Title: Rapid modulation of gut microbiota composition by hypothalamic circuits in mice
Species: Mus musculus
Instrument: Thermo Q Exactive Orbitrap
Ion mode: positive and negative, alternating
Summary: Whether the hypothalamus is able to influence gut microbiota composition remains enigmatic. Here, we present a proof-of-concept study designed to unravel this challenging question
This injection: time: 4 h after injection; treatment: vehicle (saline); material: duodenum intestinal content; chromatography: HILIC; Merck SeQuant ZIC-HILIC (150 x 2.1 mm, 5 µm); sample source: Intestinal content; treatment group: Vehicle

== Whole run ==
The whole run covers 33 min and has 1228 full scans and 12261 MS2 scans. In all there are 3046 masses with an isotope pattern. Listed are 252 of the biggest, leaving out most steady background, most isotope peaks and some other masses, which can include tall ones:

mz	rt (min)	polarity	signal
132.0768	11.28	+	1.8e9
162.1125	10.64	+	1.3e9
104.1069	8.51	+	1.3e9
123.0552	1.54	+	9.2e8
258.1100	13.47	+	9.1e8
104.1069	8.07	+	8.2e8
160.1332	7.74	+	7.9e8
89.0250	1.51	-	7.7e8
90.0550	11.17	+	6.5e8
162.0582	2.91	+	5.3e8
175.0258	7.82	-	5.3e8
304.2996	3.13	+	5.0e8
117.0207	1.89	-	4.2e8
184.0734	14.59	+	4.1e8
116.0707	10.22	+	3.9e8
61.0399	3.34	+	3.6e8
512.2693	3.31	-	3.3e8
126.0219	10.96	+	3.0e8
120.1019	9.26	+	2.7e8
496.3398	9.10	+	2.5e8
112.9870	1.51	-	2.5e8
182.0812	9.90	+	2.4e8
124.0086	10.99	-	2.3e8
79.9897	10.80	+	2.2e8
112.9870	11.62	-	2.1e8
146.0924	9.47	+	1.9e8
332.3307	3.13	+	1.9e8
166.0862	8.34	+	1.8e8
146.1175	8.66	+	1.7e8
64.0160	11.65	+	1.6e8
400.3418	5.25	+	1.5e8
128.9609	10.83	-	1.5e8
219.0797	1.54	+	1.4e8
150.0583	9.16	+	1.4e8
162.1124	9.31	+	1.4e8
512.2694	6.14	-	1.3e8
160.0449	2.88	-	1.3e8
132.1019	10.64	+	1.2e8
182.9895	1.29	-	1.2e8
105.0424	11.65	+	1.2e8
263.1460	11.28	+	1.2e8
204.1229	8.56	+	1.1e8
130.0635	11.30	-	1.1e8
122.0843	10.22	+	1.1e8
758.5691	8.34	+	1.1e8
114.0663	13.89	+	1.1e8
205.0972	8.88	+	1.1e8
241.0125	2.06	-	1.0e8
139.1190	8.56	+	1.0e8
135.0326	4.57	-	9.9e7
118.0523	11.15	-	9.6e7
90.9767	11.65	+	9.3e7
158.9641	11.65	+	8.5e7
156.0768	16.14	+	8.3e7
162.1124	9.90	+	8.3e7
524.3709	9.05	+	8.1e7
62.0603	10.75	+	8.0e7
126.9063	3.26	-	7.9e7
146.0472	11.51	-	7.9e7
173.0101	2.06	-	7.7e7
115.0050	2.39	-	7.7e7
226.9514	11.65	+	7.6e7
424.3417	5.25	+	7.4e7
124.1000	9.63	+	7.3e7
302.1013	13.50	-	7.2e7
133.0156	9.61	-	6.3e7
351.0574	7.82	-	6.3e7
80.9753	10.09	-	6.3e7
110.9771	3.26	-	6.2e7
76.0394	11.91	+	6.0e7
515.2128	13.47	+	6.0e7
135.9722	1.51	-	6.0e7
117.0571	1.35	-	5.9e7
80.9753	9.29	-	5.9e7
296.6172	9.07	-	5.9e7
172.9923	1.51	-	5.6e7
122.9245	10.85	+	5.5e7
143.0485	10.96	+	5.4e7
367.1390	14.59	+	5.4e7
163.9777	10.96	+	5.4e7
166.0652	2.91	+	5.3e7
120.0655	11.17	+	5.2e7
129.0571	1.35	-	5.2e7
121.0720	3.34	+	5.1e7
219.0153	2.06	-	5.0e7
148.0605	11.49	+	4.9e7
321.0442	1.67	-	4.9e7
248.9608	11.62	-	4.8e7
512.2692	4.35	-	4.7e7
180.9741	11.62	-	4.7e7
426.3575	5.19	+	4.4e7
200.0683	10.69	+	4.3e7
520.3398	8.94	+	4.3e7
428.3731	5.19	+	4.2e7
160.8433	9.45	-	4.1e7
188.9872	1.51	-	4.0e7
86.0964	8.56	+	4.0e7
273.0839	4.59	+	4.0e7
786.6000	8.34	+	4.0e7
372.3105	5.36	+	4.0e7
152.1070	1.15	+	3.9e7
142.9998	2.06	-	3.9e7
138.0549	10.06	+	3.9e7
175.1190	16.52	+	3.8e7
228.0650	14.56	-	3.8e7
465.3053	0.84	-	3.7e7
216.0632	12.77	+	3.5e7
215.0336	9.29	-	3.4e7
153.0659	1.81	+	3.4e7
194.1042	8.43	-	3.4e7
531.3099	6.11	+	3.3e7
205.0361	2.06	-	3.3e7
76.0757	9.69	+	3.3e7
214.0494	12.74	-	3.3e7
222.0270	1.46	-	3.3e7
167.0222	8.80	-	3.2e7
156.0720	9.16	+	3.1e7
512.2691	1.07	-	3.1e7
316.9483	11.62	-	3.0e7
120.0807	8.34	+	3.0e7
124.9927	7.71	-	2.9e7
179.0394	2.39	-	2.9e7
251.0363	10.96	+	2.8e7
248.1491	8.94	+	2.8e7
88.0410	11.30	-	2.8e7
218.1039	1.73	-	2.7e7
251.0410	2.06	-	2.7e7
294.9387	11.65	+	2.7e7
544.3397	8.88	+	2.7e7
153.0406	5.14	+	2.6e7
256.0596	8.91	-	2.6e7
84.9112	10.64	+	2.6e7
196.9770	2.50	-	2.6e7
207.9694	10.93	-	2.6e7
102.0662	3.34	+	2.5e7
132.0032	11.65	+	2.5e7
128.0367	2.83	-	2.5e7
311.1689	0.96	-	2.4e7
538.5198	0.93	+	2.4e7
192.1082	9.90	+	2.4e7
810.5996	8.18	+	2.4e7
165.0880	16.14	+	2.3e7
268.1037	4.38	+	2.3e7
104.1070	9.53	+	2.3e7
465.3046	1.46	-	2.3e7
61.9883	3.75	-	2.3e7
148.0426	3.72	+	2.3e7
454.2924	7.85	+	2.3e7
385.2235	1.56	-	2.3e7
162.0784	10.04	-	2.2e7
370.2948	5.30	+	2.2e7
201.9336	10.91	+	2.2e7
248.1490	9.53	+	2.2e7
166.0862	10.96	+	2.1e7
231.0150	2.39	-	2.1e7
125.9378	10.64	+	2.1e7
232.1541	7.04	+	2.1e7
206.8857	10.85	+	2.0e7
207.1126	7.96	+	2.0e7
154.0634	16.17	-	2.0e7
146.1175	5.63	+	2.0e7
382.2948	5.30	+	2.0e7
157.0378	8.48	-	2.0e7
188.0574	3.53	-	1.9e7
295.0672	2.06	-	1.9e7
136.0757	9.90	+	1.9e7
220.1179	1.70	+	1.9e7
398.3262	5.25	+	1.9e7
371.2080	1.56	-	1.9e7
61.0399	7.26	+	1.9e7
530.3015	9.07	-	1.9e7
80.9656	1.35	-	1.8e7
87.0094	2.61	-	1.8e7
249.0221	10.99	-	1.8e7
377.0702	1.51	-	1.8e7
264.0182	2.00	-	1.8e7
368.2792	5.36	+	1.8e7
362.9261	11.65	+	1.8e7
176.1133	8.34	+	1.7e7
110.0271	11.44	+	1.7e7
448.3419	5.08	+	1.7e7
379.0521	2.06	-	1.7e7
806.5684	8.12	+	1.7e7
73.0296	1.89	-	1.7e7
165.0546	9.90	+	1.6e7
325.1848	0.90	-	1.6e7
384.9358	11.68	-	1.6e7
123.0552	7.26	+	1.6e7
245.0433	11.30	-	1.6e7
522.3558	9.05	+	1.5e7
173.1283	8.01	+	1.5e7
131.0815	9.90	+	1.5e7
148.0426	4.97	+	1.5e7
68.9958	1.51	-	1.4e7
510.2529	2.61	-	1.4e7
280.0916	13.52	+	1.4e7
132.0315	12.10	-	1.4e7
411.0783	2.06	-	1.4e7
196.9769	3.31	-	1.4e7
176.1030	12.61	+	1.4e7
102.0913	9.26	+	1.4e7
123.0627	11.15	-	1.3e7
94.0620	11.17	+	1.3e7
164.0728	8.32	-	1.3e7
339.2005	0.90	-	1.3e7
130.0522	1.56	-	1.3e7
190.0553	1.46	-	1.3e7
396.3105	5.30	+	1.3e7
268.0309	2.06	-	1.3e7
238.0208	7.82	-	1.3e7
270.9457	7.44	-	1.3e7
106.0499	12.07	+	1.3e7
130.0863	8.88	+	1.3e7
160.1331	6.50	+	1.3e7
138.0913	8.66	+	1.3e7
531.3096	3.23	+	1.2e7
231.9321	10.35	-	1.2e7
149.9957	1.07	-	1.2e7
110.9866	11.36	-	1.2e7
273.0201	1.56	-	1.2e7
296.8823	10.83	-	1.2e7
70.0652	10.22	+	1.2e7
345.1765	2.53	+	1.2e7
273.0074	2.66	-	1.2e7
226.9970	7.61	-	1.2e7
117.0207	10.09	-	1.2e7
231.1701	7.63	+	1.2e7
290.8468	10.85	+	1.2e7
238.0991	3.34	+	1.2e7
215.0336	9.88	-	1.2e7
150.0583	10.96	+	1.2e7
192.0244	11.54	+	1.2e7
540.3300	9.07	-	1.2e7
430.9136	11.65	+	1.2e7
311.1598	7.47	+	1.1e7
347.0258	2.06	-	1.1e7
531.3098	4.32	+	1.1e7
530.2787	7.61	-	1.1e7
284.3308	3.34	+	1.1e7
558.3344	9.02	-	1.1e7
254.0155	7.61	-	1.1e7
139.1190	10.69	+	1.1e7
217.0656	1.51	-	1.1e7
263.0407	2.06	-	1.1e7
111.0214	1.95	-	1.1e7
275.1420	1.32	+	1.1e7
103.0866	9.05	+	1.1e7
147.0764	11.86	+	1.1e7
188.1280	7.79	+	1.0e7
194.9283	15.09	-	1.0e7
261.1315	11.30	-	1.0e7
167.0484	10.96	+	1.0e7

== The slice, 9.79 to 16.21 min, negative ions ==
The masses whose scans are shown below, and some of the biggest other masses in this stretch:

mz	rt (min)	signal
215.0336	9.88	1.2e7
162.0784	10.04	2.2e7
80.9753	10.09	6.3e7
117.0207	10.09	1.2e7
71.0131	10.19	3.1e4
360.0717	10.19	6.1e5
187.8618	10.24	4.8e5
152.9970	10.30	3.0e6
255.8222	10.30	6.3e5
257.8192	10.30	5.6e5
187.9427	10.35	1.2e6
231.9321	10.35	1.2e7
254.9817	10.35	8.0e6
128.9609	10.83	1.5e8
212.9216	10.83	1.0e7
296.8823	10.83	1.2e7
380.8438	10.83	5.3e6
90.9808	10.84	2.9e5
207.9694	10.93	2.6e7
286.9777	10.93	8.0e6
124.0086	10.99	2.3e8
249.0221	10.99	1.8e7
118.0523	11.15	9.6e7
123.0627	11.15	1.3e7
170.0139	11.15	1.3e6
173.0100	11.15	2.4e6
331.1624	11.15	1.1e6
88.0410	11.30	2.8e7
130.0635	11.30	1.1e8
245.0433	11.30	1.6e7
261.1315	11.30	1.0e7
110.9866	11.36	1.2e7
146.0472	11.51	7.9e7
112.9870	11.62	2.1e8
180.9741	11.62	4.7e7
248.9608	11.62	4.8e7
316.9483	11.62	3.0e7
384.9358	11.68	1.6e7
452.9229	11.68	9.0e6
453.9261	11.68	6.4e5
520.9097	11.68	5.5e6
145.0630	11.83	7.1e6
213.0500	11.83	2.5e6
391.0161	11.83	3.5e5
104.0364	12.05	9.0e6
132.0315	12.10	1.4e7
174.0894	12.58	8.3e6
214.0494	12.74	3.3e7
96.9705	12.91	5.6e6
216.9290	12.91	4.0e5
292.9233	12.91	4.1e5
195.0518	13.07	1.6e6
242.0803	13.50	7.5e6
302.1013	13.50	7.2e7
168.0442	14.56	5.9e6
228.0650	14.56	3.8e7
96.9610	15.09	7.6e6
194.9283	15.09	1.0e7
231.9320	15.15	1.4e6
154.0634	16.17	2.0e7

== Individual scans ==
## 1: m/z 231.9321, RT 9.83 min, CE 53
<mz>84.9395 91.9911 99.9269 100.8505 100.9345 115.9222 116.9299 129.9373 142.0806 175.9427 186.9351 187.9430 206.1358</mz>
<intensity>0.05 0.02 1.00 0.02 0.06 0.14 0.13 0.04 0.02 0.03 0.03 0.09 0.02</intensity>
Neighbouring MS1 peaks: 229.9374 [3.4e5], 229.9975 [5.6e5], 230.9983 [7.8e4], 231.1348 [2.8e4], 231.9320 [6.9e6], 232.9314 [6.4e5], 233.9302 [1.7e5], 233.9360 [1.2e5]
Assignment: Reads as inorganic or metal-containing ion.

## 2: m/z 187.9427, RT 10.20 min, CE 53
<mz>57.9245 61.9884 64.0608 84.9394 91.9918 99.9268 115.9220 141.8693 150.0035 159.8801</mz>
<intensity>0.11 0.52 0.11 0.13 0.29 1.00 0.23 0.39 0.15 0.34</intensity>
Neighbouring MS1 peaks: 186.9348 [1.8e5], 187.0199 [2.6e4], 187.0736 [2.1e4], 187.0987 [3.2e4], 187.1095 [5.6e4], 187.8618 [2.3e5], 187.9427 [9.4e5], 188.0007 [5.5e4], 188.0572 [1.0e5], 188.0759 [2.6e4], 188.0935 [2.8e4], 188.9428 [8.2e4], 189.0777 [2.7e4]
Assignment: Reads as inorganic or metal-containing ion.

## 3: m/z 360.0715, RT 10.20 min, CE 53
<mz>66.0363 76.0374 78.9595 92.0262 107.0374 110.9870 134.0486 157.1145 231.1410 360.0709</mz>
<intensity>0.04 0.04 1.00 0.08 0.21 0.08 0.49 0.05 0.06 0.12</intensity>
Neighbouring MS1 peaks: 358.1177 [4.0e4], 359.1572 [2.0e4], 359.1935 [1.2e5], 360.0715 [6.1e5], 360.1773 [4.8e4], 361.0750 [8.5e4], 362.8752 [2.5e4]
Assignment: Tentatively COP(=O)(O)OCC1OC(n2cnc3c(N)ncnc32)C(O)C1O (C11H16N5O7P, [M-H]-). Class: Purine nucleotides.
Peak assignments:
  78.9595 = O3P-
  92.0262 = C4H2N3-
  360.0709 = C11H15N5O7P- (precursor)
Candidates for C11H16N5O7P [M-H]-, with the chance of each:
  COP(=O)(O)OCC1OC(n2cnc3c(N)ncnc32)C(O)C1O (0.68)
  COP(=O)(O)OC1C(CO)OC(n2cnc3c(N)ncnc32)C1O (0.07)
  2'-O-methyladenosine 5'-monophosphate, COC1C(O)C(COP(=O)(O)O)OC1n1cnc2c(N)ncnc21 (0.03)
  not listed (0.22)

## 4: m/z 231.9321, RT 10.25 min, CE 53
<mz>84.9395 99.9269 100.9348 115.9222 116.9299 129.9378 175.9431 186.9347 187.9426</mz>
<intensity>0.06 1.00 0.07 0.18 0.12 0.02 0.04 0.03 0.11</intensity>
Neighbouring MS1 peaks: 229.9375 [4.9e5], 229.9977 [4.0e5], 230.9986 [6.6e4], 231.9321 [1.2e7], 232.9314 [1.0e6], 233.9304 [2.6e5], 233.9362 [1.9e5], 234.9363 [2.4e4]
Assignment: Reads as inorganic or metal-containing ion.

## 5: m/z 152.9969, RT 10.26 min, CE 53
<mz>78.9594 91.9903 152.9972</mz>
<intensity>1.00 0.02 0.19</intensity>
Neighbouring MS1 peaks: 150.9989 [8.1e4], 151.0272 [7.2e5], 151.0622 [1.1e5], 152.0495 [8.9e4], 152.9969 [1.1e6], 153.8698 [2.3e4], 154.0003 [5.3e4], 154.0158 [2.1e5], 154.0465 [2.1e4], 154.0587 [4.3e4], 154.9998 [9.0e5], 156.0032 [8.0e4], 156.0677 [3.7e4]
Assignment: Reads as inorganic or metal-containing ion.

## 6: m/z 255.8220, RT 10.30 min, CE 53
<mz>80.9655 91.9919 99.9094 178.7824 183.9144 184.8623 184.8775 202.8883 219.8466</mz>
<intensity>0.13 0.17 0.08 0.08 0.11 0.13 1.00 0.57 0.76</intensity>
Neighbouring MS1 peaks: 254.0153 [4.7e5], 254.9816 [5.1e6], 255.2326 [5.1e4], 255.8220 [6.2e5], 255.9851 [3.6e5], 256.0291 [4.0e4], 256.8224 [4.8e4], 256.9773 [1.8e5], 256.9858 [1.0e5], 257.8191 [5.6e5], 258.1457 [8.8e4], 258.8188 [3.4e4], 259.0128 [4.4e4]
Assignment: Reads as inorganic or metal-containing ion.

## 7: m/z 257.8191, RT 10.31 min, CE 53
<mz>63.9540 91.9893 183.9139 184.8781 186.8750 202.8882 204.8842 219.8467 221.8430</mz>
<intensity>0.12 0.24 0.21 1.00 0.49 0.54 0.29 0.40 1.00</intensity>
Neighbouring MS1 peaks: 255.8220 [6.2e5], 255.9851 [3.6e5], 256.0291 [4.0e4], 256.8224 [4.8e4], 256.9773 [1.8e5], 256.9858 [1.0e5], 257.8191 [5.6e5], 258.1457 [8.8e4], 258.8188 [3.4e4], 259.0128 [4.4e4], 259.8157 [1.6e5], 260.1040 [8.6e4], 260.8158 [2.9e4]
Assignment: Reads as inorganic or metal-containing ion.

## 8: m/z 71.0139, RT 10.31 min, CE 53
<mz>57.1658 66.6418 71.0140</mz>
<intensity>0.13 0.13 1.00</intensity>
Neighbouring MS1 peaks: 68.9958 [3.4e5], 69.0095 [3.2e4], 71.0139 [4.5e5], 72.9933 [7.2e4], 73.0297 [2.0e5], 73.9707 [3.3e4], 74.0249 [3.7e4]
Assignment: Best ion formula, uncertain: C3H3O2-. This scan alone may not settle the call.

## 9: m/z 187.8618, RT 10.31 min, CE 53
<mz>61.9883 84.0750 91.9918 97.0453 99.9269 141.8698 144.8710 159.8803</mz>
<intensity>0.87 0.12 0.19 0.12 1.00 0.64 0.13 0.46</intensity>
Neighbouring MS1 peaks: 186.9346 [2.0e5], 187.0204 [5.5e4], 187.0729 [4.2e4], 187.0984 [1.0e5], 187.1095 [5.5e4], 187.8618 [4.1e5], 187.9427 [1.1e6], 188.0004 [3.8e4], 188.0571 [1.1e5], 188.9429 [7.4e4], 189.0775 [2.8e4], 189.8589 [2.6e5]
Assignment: Reads as inorganic or metal-containing ion. The spectrum may be mixed.

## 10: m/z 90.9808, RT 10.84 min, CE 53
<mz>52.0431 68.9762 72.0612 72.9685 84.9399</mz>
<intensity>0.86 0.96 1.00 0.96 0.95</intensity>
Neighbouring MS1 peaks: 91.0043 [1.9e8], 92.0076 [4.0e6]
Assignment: Reads as inorganic or metal-containing ion. The spectrum may be mixed.

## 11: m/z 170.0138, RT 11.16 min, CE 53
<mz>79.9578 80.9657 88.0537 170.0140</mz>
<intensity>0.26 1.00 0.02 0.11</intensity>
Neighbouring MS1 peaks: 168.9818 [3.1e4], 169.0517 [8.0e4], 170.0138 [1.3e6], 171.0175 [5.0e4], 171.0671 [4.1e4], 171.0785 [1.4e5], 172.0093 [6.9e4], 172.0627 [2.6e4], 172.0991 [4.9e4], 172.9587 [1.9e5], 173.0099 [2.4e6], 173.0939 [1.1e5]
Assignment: Reads as inorganic or metal-containing ion.

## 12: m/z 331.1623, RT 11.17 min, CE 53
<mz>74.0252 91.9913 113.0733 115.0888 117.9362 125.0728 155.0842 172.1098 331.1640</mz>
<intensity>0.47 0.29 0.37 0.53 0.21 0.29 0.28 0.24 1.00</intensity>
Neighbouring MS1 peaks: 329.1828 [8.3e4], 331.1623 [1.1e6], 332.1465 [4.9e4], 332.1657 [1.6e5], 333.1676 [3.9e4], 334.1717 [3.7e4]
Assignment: Likely formula C13H24N4O6 ([M-H]-, ion C13H23N4O6-). Class: Polypeptides.
Peak assignments:
  74.0252 = C2H4NO2-
  115.0888 = C5H11N2O-
  125.0728 = C6H9N2O-
  172.1098 = C7H14N3O2-
  331.1640 = C13H23N4O6- (precursor)

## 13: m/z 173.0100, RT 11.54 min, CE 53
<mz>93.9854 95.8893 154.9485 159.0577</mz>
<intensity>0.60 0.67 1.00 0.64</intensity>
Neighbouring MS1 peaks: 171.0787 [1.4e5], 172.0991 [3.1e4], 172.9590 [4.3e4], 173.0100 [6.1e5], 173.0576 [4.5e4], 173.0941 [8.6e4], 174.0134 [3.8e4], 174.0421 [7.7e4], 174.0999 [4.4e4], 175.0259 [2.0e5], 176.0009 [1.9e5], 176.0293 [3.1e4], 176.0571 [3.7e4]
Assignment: Reads as inorganic or metal-containing ion.

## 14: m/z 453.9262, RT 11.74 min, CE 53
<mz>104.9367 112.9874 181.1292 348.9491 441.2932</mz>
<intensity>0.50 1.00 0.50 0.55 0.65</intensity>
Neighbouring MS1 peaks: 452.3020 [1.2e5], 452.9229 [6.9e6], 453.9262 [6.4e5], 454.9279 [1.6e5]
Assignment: Reads as inorganic or metal-containing ion.

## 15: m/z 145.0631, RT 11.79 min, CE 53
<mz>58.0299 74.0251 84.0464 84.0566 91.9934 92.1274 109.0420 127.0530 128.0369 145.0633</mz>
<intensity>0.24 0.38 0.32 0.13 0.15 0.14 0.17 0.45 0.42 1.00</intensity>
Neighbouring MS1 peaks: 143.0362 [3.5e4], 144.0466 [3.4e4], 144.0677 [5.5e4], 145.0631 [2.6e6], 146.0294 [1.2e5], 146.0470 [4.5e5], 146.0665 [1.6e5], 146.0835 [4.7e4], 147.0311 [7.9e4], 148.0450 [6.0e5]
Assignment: Likely formula C5H10N2O3 ([M-H]-, ion C5H9N2O3-).

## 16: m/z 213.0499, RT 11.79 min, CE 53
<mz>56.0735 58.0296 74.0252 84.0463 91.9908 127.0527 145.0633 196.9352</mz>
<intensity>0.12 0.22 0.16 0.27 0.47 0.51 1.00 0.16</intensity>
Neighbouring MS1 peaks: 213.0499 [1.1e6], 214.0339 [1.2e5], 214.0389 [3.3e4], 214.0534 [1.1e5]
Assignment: Elutes with scan 15, and the two masses fit one molecule, C5H10N2O3, as [M-H]- there and [M-H+HCOONa]- here. That would make the ion C6H10N2NaO5-.

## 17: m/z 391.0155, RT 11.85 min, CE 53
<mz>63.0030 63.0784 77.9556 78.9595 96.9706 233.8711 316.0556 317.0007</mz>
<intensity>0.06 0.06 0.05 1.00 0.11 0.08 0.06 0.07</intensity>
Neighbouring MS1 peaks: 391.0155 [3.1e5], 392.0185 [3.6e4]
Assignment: Reads as inorganic or metal-containing ion.

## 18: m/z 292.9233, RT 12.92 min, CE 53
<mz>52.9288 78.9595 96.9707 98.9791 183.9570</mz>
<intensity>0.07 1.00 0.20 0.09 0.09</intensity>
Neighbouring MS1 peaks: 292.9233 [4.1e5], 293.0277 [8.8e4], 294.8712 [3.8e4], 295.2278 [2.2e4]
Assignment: Reads as inorganic or metal-containing ion.

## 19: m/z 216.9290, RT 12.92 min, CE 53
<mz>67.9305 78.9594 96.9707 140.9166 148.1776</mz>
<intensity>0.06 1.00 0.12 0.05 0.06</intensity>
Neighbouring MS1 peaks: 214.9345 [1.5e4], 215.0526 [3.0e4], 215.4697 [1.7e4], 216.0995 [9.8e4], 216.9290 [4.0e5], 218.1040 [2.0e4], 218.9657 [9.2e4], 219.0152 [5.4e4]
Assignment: Reads as inorganic or metal-containing ion.

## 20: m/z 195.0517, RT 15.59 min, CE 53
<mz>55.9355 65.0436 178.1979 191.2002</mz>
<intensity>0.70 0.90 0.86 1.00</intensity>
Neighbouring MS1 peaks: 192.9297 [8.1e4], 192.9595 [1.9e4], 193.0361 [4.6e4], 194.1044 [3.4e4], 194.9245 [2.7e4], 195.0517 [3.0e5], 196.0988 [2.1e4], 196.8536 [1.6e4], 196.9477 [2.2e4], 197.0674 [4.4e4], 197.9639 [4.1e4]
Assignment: Best ion formula, uncertain: C6H11O7-. This scan alone may not settle the call. Much of the strong signal is not assigned to this ion.

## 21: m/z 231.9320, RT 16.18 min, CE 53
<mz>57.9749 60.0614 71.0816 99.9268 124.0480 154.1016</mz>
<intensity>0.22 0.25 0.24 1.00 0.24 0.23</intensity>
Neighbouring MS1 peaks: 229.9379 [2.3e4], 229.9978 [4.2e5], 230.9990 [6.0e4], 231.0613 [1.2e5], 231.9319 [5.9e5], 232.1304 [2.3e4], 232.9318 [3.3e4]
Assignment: Reads as inorganic or metal-containing ion. This scan alone may not settle the call.

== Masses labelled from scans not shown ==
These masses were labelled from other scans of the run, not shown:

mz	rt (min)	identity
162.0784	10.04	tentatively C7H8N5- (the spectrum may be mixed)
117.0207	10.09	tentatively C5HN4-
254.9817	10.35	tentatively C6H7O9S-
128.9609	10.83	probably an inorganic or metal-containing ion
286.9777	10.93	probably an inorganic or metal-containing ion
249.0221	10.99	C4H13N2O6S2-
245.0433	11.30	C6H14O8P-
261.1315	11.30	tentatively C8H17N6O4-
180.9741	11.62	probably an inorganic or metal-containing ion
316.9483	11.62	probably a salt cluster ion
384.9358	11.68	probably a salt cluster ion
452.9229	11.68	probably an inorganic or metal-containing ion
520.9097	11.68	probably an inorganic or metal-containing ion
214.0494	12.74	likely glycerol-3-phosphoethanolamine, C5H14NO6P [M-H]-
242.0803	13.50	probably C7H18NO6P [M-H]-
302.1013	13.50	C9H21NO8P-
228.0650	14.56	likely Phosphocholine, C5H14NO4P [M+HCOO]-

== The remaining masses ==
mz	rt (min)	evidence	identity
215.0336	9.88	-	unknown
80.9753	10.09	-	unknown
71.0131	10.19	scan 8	tentatively C3H3O2-
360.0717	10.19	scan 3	tentatively COP(=O)(O)OCC1OC(n2cnc3c(N)ncnc32)C(O)C1O, C11H16N5O7P [M-H]-
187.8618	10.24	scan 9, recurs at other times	probably an inorganic or metal-containing ion (perhaps background, or a peak's tail)
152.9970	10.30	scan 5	probably an inorganic or metal-containing ion
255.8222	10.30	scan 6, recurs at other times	probably an inorganic or metal-containing ion (perhaps background, or a peak's tail)
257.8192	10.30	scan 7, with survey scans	probably an isotope peak of 255.8222
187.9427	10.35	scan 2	probably an inorganic or metal-containing ion
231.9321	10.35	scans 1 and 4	probably an inorganic or metal-containing ion
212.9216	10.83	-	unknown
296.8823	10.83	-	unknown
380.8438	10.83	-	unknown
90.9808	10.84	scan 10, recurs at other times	probably an inorganic or metal-containing ion (perhaps background, or a peak's tail)
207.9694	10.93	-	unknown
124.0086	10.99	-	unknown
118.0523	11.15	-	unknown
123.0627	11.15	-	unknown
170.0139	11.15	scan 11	probably an inorganic or metal-containing ion
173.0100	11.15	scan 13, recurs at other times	probably an inorganic or metal-containing ion (perhaps background, or a peak's tail)
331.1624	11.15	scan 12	probably C13H24N4O6 [M-H]-
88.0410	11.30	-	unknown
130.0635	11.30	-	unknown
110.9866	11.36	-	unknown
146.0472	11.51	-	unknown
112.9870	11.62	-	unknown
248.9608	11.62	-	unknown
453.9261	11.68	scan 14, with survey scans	probably an isotope peak of 452.9229
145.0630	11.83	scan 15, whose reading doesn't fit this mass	unknown
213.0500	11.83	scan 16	tentatively C6H10N2NaO5-
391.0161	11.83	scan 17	probably an inorganic or metal-containing ion
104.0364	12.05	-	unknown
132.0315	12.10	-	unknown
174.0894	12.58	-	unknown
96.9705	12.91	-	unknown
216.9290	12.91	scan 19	probably an inorganic or metal-containing ion
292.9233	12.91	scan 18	probably an inorganic or metal-containing ion
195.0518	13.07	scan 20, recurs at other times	tentatively C6H11O7- (the spectrum may be mixed) (perhaps background, or a peak's tail)
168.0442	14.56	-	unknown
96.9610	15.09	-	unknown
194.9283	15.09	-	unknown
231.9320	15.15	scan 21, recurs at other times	probably an inorganic or metal-containing ion (perhaps background, or a peak's tail)
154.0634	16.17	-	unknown